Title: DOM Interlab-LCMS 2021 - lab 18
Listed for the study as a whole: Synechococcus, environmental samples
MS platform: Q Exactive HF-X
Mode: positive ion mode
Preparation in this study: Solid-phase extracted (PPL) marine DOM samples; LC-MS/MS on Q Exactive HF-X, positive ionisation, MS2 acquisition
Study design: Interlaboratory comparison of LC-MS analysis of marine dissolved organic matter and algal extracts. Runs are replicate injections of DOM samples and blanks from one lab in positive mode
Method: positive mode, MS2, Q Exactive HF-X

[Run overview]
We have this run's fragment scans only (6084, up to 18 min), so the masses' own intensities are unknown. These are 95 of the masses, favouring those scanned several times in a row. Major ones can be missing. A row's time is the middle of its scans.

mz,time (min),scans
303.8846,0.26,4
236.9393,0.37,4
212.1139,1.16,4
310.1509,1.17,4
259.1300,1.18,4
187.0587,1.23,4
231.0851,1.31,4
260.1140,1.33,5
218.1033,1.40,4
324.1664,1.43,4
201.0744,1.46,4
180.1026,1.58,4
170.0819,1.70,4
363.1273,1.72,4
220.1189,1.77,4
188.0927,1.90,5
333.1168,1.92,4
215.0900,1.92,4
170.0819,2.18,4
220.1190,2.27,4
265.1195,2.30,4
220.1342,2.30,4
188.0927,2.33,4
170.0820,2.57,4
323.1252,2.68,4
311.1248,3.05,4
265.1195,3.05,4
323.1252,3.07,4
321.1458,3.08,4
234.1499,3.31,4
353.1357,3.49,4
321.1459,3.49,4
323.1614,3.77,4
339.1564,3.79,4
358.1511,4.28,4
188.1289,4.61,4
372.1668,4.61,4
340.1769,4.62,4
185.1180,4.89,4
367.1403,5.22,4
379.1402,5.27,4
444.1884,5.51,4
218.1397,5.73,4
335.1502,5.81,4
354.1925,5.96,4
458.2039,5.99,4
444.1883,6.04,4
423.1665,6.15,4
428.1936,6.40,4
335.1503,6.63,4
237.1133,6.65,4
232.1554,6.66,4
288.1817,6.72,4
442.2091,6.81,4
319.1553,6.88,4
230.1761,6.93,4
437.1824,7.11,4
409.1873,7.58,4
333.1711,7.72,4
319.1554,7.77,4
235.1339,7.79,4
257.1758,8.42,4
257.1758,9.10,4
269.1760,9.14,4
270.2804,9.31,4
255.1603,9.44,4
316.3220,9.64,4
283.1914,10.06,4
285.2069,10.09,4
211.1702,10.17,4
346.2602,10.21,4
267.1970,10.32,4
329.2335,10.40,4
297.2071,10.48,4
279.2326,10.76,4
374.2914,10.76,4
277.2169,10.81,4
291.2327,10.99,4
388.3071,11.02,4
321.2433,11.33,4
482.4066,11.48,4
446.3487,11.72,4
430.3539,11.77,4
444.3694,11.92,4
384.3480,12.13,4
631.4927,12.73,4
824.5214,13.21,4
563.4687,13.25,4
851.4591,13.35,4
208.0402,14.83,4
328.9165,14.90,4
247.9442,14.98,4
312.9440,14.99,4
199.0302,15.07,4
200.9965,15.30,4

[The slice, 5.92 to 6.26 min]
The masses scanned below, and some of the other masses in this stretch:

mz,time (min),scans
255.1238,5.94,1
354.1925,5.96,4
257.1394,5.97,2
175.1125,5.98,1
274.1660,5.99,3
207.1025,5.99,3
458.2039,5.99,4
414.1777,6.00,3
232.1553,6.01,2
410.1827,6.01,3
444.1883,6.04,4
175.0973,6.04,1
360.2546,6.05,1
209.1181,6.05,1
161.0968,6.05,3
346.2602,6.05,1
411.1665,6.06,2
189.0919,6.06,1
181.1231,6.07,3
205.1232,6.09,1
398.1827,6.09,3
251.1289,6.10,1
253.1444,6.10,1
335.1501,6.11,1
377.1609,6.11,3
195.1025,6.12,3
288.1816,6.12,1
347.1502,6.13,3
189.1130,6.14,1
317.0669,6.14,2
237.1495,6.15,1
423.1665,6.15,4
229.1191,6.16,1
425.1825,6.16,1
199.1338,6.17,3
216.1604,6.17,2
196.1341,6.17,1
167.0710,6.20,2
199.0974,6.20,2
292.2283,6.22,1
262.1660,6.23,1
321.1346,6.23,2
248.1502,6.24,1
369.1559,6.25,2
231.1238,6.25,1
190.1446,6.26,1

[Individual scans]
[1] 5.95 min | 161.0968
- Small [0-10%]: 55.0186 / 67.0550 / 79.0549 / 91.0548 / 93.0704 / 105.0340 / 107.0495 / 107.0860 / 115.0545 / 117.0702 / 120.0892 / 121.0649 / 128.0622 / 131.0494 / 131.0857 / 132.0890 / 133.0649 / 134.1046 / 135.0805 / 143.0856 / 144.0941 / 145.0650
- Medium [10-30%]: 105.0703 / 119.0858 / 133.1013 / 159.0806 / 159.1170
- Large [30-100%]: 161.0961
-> Composition C11H13O+; not identified further. Confidence 1.00.
Fragment ions: 55.0186: C3H3O+; 67.0550: C5H7+ loss of C6H6O; 79.0549: C6H7+ loss of C5H6O; 91.0548: C7H7+ loss of C4H6O; 93.0704: C7H9+ loss of C4H4O; 105.0340: C7H5O+ loss of C4H8; 105.0703: C8H9+ loss of C3H4O; 107.0495: C7H7O+ loss of C4H6; 107.0860: C8H11+ loss of C3H2O; 115.0545: C9H7+ loss of C2H6O; 117.0702: C9H9+ loss of C2H4O; 119.0858: C9H11+ loss of C2H2O; 121.0649: C8H9O+ loss of C3H4; 128.0622: C10H8+•; 131.0494: C9H7O+ loss of C2H6; 131.0857: C10H11+ loss of CH2O; 133.0649: C9H9O+ loss of C2H4; 133.1013: C10H13+ loss of CO; 135.0805: C9H11O+ loss of C2H2; 143.0856: C11H11+ loss of H2O; 145.0650: C10H9O+ loss of CH4; 161.0961: C11H13O+ precursor

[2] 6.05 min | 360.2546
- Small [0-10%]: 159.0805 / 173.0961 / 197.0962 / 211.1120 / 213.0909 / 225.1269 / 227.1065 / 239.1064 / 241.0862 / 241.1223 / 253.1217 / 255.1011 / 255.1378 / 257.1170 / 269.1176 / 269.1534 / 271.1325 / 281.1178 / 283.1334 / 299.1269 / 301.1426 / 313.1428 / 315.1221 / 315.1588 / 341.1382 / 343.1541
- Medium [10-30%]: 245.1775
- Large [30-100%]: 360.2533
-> Tentative composition C22H34NO3+.

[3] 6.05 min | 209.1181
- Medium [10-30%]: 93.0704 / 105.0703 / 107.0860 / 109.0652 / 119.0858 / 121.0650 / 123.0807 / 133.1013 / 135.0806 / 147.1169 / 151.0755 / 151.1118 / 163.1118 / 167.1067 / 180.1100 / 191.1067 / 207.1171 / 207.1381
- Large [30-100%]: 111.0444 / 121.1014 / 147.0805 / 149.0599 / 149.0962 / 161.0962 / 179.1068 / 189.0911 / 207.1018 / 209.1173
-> Composition C12H17O3+; not identified further. Confidence 1.00.
Fragment ions: 93.0704: C7H9+; 105.0703: C8H9+; 107.0860: C8H11+; 109.0652: C7H9O+; 111.0444: C6H7O2+ loss of C6H10O; 119.0858: C9H11+ loss of C3H6O3; 121.0650: C8H9O+ loss of C4H8O2; 121.1014: C9H13+ loss of C3H4O3; 123.0807: C8H11O+ loss of C4H6O2; 133.1013: C10H13+ loss of C2H4O3; 135.0806: C9H11O+ loss of C3H6O2; 147.0805: C10H11O+ loss of C2H6O2; 147.1169: C11H15+ loss of CH2O3; 149.0599: C9H9O2+ loss of C3H8O; 149.0962: C10H13O+ loss of C2H4O2; 151.0755: C9H11O2+ loss of C3H6O; 151.1118: C10H15O+ loss of C2H2O2; 161.0962: C11H13O+ loss of CH4O2; 163.1118: C11H15O+ loss of CH2O2; 167.1067: C10H15O2+ loss of C2H2O; 179.1068: C11H15O2+ loss of CH2O; 191.1067: C12H15O2+ loss of H2O; 209.1173: C12H17O3+ precursor

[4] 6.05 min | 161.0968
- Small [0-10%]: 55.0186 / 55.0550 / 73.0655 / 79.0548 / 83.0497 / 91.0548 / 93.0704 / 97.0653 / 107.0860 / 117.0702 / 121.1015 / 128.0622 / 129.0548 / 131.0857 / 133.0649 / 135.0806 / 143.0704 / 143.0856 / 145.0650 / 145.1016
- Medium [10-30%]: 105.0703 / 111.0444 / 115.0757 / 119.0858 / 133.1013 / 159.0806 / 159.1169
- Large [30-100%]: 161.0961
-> Composition C11H13O+; not identified further. Confidence 0.99.
Fragment ions: 55.0186: C3H3O+; 55.0550: C4H7+; 73.0655: C4H9O+ loss of C7H4; 79.0548: C6H7+ loss of C5H6O; 83.0497: C5H7O+ loss of C6H6; 91.0548: C7H7+ loss of C4H6O; 93.0704: C7H9+ loss of C4H4O; 97.0653: C6H9O+ loss of C5H4; 105.0703: C8H9+ loss of C3H4O; 107.0860: C8H11+ loss of C3H2O; 117.0702: C9H9+ loss of C2H4O; 119.0858: C9H11+ loss of C2H2O; 128.0622: C10H8+•; 131.0857: C10H11+ loss of CH2O; 133.0649: C9H9O+ loss of C2H4; 133.1013: C10H13+ loss of CO; 135.0806: C9H11O+ loss of C2H2; 143.0856: C11H11+ loss of H2O; 145.0650: C10H9O+ loss of CH4; 161.0961: C11H13O+ precursor

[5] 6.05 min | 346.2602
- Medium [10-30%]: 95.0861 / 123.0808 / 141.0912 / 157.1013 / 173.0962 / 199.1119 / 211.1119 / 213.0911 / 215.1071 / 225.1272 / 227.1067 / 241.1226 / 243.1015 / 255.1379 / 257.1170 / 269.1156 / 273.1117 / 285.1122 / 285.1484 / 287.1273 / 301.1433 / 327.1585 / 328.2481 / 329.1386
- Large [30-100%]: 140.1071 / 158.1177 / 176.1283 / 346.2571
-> Losses from the precursor: H2O to 328.2481. Candidate ion formulas, none certain: C18H36NO5+ 0.82. Top candidate: [M+H]+ of C18H35NO5. Assuming C18H36NO5+: fragment formulas: 328.2481 C18H34NO4+, 176.1283 C8H18NO3+, 173.0962 C12H13O+, 158.1177 C8H16NO2+, 157.1013 C12H13+, 141.0912 C8H13O2+, 140.1071 C8H14NO+, 123.0808 C8H11O+, 95.0861 C7H11+.

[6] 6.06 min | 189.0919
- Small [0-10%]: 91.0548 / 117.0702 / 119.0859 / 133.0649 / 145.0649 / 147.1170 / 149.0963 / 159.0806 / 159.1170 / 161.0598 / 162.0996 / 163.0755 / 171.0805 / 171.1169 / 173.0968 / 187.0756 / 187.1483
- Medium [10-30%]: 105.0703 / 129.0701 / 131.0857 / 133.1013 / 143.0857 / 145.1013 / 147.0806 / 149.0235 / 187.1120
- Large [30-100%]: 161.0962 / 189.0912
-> Composition C12H13O2+; not identified further. Confidence 1.00.
Fragment ions: 91.0548: C7H7+ loss of C5H6O2; 105.0703: C8H9+ loss of C4H4O2; 117.0702: C9H9+ loss of C3H4O2; 119.0859: C9H11+ loss of C3H2O2; 129.0701: C10H9+ loss of C2H4O2; 131.0857: C10H11+ loss of C2H2O2; 133.0649: C9H9O+ loss of C3H4O; 133.1013: C10H13+ loss of C2O2; 143.0857: C11H11+ loss of CH2O2; 145.0649: C10H9O+ loss of C2H4O; 145.1013: C11H13+ loss of CO2; 147.0806: C10H11O+ loss of C2H2O; 159.0806: C11H11O+ loss of CH2O; 161.0598: C10H9O2+ loss of C2H4; 161.0962: C11H13O+ loss of CO; 163.0755: C10H11O2+ loss of C2H2; 171.0805: C12H11O+ loss of H2O; 189.0912: C12H13O2+ precursor

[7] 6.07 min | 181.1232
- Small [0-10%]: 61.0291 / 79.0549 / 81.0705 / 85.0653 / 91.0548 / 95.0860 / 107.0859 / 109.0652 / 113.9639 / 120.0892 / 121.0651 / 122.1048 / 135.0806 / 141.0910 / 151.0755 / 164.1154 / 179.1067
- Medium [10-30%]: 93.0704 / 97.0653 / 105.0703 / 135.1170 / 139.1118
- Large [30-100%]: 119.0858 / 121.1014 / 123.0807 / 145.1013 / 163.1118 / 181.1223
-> Composition C11H17O2+; not identified further. May be an in-source fragment. Confidence 1.00.
Fragment ions: 61.0291: C2H5O2+; 79.0549: C6H7+; 81.0705: C6H9+; 91.0548: C7H7+ loss of C4H10O2; 93.0704: C7H9+ loss of C4H8O2; 95.0860: C7H11+ loss of C4H6O2; 97.0653: C6H9O+ loss of C5H8O; 105.0703: C8H9+ loss of C3H8O2; 107.0859: C8H11+ loss of C3H6O2; 109.0652: C7H9O+ loss of C4H8O; 119.0858: C9H11+ loss of C2H6O2; 121.0651: C8H9O+ loss of C3H8O; 121.1014: C9H13+ loss of C2H4O2; 123.0807: C8H11O+ loss of C3H6O; 135.0806: C9H11O+ loss of C2H6O; 135.1170: C10H15+ loss of CH2O2; 139.1118: C9H15O+ loss of C2H2O; 141.0910: C8H13O2+ loss of C3H4; 145.1013: C11H13+ loss of 2 H2O; 151.0755: C9H11O2+ loss of C2H6; 163.1118: C11H15O+ loss of H2O; 181.1223: C11H17O2+ precursor

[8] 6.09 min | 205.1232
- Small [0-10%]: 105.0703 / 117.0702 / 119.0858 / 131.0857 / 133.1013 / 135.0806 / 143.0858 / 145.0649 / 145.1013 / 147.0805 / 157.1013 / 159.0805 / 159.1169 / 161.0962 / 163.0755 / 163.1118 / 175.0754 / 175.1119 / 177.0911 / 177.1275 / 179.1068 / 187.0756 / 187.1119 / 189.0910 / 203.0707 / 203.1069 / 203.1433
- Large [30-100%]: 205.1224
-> Composition C13H17O2+; not identified further. Confidence 1.00.
Fragment ions: 105.0703: C8H9+; 117.0702: C9H9+ loss of C4H8O2; 119.0858: C9H11+ loss of C4H6O2; 131.0857: C10H11+ loss of C3H6O2; 133.1013: C10H13+ loss of C3H4O2; 135.0806: C9H11O+ loss of C4H6O; 143.0858: C11H11+ loss of C2H6O2; 145.0649: C10H9O+ loss of C3H8O; 145.1013: C11H13+ loss of C2H4O2; 147.0805: C10H11O+ loss of C3H6O; 157.1013: C12H13+ loss of CH4O2; 159.0805: C11H11O+ loss of C2H6O; 159.1169: C12H15+ loss of CH2O2; 161.0962: C11H13O+ loss of C2H4O; 163.0755: C10H11O2+ loss of C3H6; 163.1118: C11H15O+ loss of C2H2O; 175.0754: C11H11O2+ loss of C2H6; 175.1119: C12H15O+ loss of CH2O; 177.0911: C11H13O2+ loss of C2H4; 177.1275: C12H17O+ loss of CO; 179.1068: C11H15O2+ loss of C2H2; 187.1119: C13H15O+ loss of H2O; 189.0910: C12H13O2+ loss of CH4; 205.1224: C13H17O2+ precursor

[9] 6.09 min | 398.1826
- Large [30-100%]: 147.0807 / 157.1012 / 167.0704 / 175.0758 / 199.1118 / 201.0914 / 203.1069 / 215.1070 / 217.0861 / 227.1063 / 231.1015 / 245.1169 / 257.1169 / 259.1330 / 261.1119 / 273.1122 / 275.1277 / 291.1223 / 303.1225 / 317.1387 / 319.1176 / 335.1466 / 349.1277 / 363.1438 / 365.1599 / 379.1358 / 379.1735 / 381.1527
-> Tentative composition C19H28NO8+. Confidence 0.81.
Fragment ions: 147.0807: C10H11O+; 157.1012: C12H13+; 167.0704: C9H11O3+; 175.0758: C11H11O2+; 199.1118: C14H15O+; 201.0914: C13H13O2+; 203.1069: C13H15O2+; 215.1070: C14H15O2+; 217.0861: C13H13O3+; 231.1015: C14H15O3+; 245.1169: C15H17O3+; 257.1169: C16H17O3+; 259.1330: C16H19O3+; 261.1119: C15H17O4+; 273.1122: C16H17O4+; 275.1277: C16H19O4+; 291.1223: C16H19O5+; 303.1225: C17H19O5+; 317.1387: C18H21O5+; 319.1176: C17H19O6+; 349.1277: C18H21O7+; 363.1438: C19H23O7+ loss of H2O + NH3

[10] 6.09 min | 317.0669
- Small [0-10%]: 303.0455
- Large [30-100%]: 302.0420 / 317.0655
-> Composition C16H13O7+; not identified further. Confidence 1.00. Likely class: Flavonoids.
Fragment ions: 302.0420: C15H10O7+•; 317.0655: C16H13O7+ precursor

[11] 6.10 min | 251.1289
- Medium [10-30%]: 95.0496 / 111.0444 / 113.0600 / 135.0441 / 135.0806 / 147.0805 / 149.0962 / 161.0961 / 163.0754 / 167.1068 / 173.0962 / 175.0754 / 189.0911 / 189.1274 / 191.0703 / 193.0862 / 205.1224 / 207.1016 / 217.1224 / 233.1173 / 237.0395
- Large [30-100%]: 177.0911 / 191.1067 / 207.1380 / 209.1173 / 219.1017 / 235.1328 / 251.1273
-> Ion C14H19O4+, likely [M+H]+ of C14H18O4; structure open. Confidence 0.91.
Fragment ions: 95.0496: C6H7O+; 111.0444: C6H7O2+; 113.0600: C6H9O2+; 135.0441: C8H7O2+; 135.0806: C9H11O+; 147.0805: C10H11O+; 149.0962: C10H13O+; 161.0961: C11H13O+ loss of C3H6O3; 163.0754: C10H11O2+ loss of C4H8O2; 167.1068: C10H15O2+ loss of C4H4O2; 173.0962: C12H13O+ loss of C2H6O3; 175.0754: C11H11O2+ loss of C3H8O2; 177.0911: C11H13O2+ loss of C3H6O2; 189.0911: C12H13O2+ loss of C2H6O2; 189.1274: C13H17O+ loss of CH2O3; 191.0703: C11H11O3+ loss of C3H8O; 191.1067: C12H15O2+ loss of C2H4O2; 193.0862: C11H13O3+ loss of C3H6O; 205.1224: C13H17O2+ loss of CH2O2; 207.1016: C12H15O3+ loss of C2H4O; 207.1380: C13H19O2+ loss of CO2; 209.1173: C12H17O3+ loss of C2H2O; 219.1017: C13H15O3+ loss of CH4O; 233.1173: C14H17O3+ loss of H2O; 251.1273: C14H19O4+ precursor

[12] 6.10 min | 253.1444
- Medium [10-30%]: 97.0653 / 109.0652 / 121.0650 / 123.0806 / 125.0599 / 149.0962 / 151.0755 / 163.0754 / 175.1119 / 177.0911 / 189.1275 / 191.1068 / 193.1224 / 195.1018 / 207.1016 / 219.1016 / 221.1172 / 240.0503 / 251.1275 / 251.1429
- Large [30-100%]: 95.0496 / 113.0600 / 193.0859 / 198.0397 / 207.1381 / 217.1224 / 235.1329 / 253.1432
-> Composition C14H21O4+; not identified further. Confidence 0.99.
Fragment ions: 95.0496: C6H7O+; 97.0653: C6H9O+; 109.0652: C7H9O+; 113.0600: C6H9O2+; 121.0650: C8H9O+; 123.0806: C8H11O+; 125.0599: C7H9O2+; 149.0962: C10H13O+; 151.0755: C9H11O2+; 163.0754: C10H11O2+ loss of C4H10O2; 175.1119: C12H15O+ loss of C2H6O3; 177.0911: C11H13O2+ loss of C3H8O2; 189.1275: C13H17O+ loss of CH2O2 + H2O; 191.1068: C12H15O2+ loss of C2H6O2; 193.0859: C11H13O3+ loss of C3H8O; 193.1224: C12H17O2+ loss of C2H4O2; 195.1018: C11H15O3+ loss of C3H6O; 207.1016: C12H15O3+ loss of C2H6O; 207.1381: C13H19O2+ loss of CH2O2; 217.1224: C14H17O2+ loss of 2 H2O; 219.1016: C13H15O3+; 221.1172: C13H17O3+ loss of CH4O; 235.1329: C14H19O3+ loss of H2O; 253.1432: C14H21O4+ precursor

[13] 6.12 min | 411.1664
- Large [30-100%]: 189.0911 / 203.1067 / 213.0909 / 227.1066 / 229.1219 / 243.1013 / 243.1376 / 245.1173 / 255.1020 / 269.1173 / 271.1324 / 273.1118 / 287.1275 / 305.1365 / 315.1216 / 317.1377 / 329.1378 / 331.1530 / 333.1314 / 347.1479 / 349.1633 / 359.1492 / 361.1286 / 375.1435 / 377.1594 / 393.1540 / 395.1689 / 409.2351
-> Ion C20H27O9+, likely [M+H]+ of C20H26O9; structure open. Confidence 0.92.
Fragment ions: 189.0911: C12H13O2+; 203.1067: C13H15O2+; 213.0909: C14H13O2+; 227.1066: C15H15O2+; 229.1219: C15H17O2+; 243.1013: C15H15O3+; 243.1376: C16H19O2+; 245.1173: C15H17O3+; 269.1173: C17H17O3+; 271.1324: C17H19O3+; 273.1118: C16H17O4+; 287.1275: C17H19O4+; 317.1377: C18H21O5+ loss of C2H6O4; 329.1378: C19H21O5+; 361.1286: C19H21O7+; 375.1435: C20H23O7+ loss of 2 H2O; 393.1540: C20H25O8+ loss of H2O

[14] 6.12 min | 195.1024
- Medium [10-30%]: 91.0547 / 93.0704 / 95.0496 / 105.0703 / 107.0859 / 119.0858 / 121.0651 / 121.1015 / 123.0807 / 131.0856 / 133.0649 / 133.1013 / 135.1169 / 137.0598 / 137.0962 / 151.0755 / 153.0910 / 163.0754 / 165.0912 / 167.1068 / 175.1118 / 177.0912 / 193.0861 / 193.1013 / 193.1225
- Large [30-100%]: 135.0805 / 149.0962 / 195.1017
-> Composition C11H15O3+; not identified further. Confidence 1.00.
Fragment ions: 91.0547: C7H7+; 93.0704: C7H9+; 95.0496: C6H7O+; 105.0703: C8H9+ loss of C3H6O3; 107.0859: C8H11+ loss of C3H4O3; 119.0858: C9H11+ loss of C2H4O3; 121.0651: C8H9O+ loss of C3H6O2; 121.1015: C9H13+ loss of C2H2O3; 123.0807: C8H11O+ loss of C3H4O2; 131.0856: C10H11+ loss of CH2O2 + H2O; 133.0649: C9H9O+ loss of C2H6O2; 133.1013: C10H13+ loss of CH2O3; 135.0805: C9H11O+ loss of C2H4O2; 137.0598: C8H9O2+ loss of C3H6O; 137.0962: C9H13O+ loss of C2H2O2; 149.0962: C10H13O+ loss of CH2O2; 151.0755: C9H11O2+ loss of C2H4O; 153.0910: C9H13O2+ loss of C2H2O; 163.0754: C10H11O2+ loss of CH4O; 165.0912: C10H13O2+ loss of CH2O; 167.1068: C10H15O2+ loss of CO; 177.0912: C11H13O2+ loss of H2O; 195.1017: C11H15O3+ precursor

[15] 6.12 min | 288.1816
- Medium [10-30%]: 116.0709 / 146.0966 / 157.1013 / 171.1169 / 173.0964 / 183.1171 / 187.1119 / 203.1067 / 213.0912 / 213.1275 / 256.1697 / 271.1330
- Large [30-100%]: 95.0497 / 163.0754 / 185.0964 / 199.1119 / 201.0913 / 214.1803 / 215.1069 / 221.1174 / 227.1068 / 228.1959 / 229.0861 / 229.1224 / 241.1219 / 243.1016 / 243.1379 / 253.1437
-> Tentative composition C14H26NO5+.

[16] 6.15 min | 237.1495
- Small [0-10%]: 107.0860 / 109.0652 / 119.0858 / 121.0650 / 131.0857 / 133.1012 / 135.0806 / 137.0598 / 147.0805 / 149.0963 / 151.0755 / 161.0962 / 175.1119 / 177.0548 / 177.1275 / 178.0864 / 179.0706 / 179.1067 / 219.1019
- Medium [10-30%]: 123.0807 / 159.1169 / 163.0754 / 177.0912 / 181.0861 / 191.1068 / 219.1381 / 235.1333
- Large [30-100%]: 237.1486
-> Composition C14H21O3+; not identified further. Confidence 1.00.
Fragment ions: 107.0860: C8H11+; 109.0652: C7H9O+; 119.0858: C9H11+; 121.0650: C8H9O+; 123.0807: C8H11O+; 131.0857: C10H11+; 133.1012: C10H13+; 135.0806: C9H11O+; 137.0598: C8H9O2+; 147.0805: C10H11O+ loss of C4H10O2; 149.0963: C10H13O+ loss of C4H8O2; 151.0755: C9H11O2+ loss of C5H10O; 159.1169: C12H15+ loss of C2H6O3; 161.0962: C11H13O+ loss of C3H8O2; 163.0754: C10H11O2+ loss of C4H10O; 175.1119: C12H15O+ loss of C2H6O2; 177.0912: C11H13O2+ loss of C3H8O; 177.1275: C12H17O+ loss of C2H4O2; 179.0706: C10H11O3+ loss of C4H10; 179.1067: C11H15O2+ loss of C3H6O; 181.0861: C10H13O3+ loss of C4H8; 191.1068: C12H15O2+ loss of C2H6O; 219.1381: C14H19O2+ loss of H2O; 237.1486: C14H21O3+ precursor

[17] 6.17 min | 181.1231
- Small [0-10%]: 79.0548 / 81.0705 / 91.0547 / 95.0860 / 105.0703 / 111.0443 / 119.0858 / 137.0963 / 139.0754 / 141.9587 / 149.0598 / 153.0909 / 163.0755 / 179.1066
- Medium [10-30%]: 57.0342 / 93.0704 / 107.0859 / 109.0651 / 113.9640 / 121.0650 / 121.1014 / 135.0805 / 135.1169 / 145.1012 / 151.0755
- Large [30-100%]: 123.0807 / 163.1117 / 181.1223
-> Composition C11H17O2+; not identified further. Confidence 1.00.
Fragment ions: 57.0342: C3H5O+; 79.0548: C6H7+; 81.0705: C6H9+; 91.0547: C7H7+ loss of C4H10O2; 93.0704: C7H9+ loss of C4H8O2; 95.0860: C7H11+ loss of C4H6O2; 105.0703: C8H9+ loss of C3H8O2; 107.0859: C8H11+ loss of C3H6O2; 109.0651: C7H9O+ loss of C4H8O; 111.0443: C6H7O2+ loss of C5H10; 119.0858: C9H11+ loss of C2H6O2; 121.0650: C8H9O+ loss of C3H8O; 121.1014: C9H13+ loss of C2H4O2; 123.0807: C8H11O+ loss of C3H6O; 135.0805: C9H11O+ loss of C2H6O; 135.1169: C10H15+ loss of CH2O2; 137.0963: C9H13O+ loss of C2H4O; 139.0754: C8H11O2+ loss of C3H6; 145.1012: C11H13+ loss of 2 H2O; 151.0755: C9H11O2+ loss of C2H6; 153.0909: C9H13O2+ loss of C2H4; 163.1117: C11H15O+ loss of H2O; 181.1223: C11H17O2+ precursor

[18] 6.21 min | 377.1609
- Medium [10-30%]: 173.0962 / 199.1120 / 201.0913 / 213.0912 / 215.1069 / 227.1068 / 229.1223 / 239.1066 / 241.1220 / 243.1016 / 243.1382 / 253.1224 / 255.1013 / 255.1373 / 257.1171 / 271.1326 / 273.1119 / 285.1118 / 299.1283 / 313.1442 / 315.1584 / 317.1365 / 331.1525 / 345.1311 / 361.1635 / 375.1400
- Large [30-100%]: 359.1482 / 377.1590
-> Composition C20H25O7+; not identified further. Confidence 1.00.
Fragment ions: 173.0962: C12H13O+; 199.1120: C14H15O+; 201.0913: C13H13O2+; 213.0912: C14H13O2+; 215.1069: C14H15O2+; 227.1068: C15H15O2+; 229.1223: C15H17O2+; 239.1066: C16H15O2+; 241.1220: C16H17O2+; 243.1016: C15H15O3+; 243.1382: C16H19O2+; 253.1224: C17H17O2+; 255.1013: C16H15O3+; 257.1171: C16H17O3+; 271.1326: C17H19O3+; 273.1119: C16H17O4+; 285.1118: C17H17O4+ loss of C3H8O3; 299.1283: C18H19O4+ loss of C2H6O3; 313.1442: C19H21O4+ loss of CH2O2 + H2O; 315.1584: C19H23O4+ loss of CH2O3; 359.1482: C20H23O6+ loss of H2O; 377.1590: C20H25O7+ precursor

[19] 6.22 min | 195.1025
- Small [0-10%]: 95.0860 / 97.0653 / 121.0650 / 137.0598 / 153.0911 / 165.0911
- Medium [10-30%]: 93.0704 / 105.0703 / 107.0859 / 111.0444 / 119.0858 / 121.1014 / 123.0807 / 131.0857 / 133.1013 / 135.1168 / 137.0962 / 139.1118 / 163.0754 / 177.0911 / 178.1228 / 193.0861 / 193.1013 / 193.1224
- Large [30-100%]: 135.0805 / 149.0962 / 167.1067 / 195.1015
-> Composition C11H15O3+; not identified further. Confidence 1.00.
Fragment ions: 93.0704: C7H9+; 95.0860: C7H11+; 97.0653: C6H9O+ loss of C5H6O2; 105.0703: C8H9+ loss of C3H6O3; 107.0859: C8H11+ loss of C3H4O3; 111.0444: C6H7O2+ loss of C5H8O; 119.0858: C9H11+ loss of C2H4O3; 121.0650: C8H9O+ loss of C3H6O2; 121.1014: C9H13+ loss of C2H2O3; 123.0807: C8H11O+ loss of C3H4O2; 131.0857: C10H11+ loss of CH2O2 + H2O; 133.1013: C10H13+ loss of CH2O3; 135.0805: C9H11O+ loss of C2H4O2; 137.0598: C8H9O2+ loss of C3H6O; 137.0962: C9H13O+ loss of C2H2O2; 139.1118: C9H15O+ loss of C2O2; 149.0962: C10H13O+ loss of CH2O2; 153.0911: C9H13O2+ loss of C2H2O; 163.0754: C10H11O2+ loss of CH4O; 165.0911: C10H13O2+ loss of CH2O; 167.1067: C10H15O2+ loss of CO; 177.0911: C11H13O2+ loss of H2O; 195.1015: C11H15O3+ precursor

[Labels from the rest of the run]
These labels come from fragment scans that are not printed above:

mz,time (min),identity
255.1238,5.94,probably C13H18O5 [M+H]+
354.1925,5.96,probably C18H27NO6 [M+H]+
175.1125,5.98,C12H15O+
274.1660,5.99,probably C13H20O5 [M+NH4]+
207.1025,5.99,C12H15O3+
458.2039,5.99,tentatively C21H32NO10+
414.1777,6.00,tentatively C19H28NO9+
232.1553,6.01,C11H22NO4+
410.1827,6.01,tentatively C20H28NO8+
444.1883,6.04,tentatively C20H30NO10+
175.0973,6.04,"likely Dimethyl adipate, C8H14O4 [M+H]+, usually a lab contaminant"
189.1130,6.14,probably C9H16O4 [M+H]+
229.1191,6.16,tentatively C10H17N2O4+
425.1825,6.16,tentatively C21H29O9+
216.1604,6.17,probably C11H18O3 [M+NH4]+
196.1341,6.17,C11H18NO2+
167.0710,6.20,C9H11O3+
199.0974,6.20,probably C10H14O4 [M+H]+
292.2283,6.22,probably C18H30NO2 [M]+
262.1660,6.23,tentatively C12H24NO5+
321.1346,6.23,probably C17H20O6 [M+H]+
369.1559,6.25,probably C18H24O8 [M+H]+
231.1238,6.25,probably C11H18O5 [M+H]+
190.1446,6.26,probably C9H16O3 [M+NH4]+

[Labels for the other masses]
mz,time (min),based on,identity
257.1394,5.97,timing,probably [M+H]+ of the molecule that gives 274.1660 (C13H20O5)
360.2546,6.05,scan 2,tentatively C22H34NO3+
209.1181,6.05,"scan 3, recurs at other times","C12H17O3+ (perhaps background, or a peak's tail)"
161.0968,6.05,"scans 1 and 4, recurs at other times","C11H13O+ (perhaps background, or a peak's tail)"
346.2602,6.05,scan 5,no label
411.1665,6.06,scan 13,probably C20H26O9 [M+H]+
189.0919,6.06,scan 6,C12H13O2+
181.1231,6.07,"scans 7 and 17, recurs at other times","C11H17O2+ (perhaps background, or a peak's tail)"
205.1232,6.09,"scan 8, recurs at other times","C13H17O2+ (perhaps background, or a peak's tail)"
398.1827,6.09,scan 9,tentatively C19H28NO8+
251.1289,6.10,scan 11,probably C14H18O4 [M+H]+
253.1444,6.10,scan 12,C14H21O4+
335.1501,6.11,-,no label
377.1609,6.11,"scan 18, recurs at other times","C20H25O7+ (perhaps background, or a peak's tail)"
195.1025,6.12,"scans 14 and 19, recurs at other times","C11H15O3+ (perhaps background, or a peak's tail)"
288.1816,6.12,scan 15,tentatively C14H26NO5+
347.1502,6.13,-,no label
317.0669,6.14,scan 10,C16H13O7+
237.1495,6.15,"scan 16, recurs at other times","C14H21O3+ (perhaps background, or a peak's tail)"
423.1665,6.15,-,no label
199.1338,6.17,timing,probably [M+H]+ of the molecule that gives 216.1604 (C11H18O3)
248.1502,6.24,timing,probably [M+NH4]+ of the molecule that gives 231.1238 (C11H18O5)

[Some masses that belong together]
- At 5.99 min, 2 masses probably come from one molecule, C13H20O5: 274.1660 [M+NH4]+ and 257.1394 [M+H]+.
- At 6.17 min, 2 masses probably come from one molecule, C11H18O3: 216.1604 [M+NH4]+ and 199.1338 [M+H]+.
- At 6.25 min, 2 masses probably come from one molecule, C11H18O5: 231.1238 [M+H]+ and 248.1502 [M+NH4]+.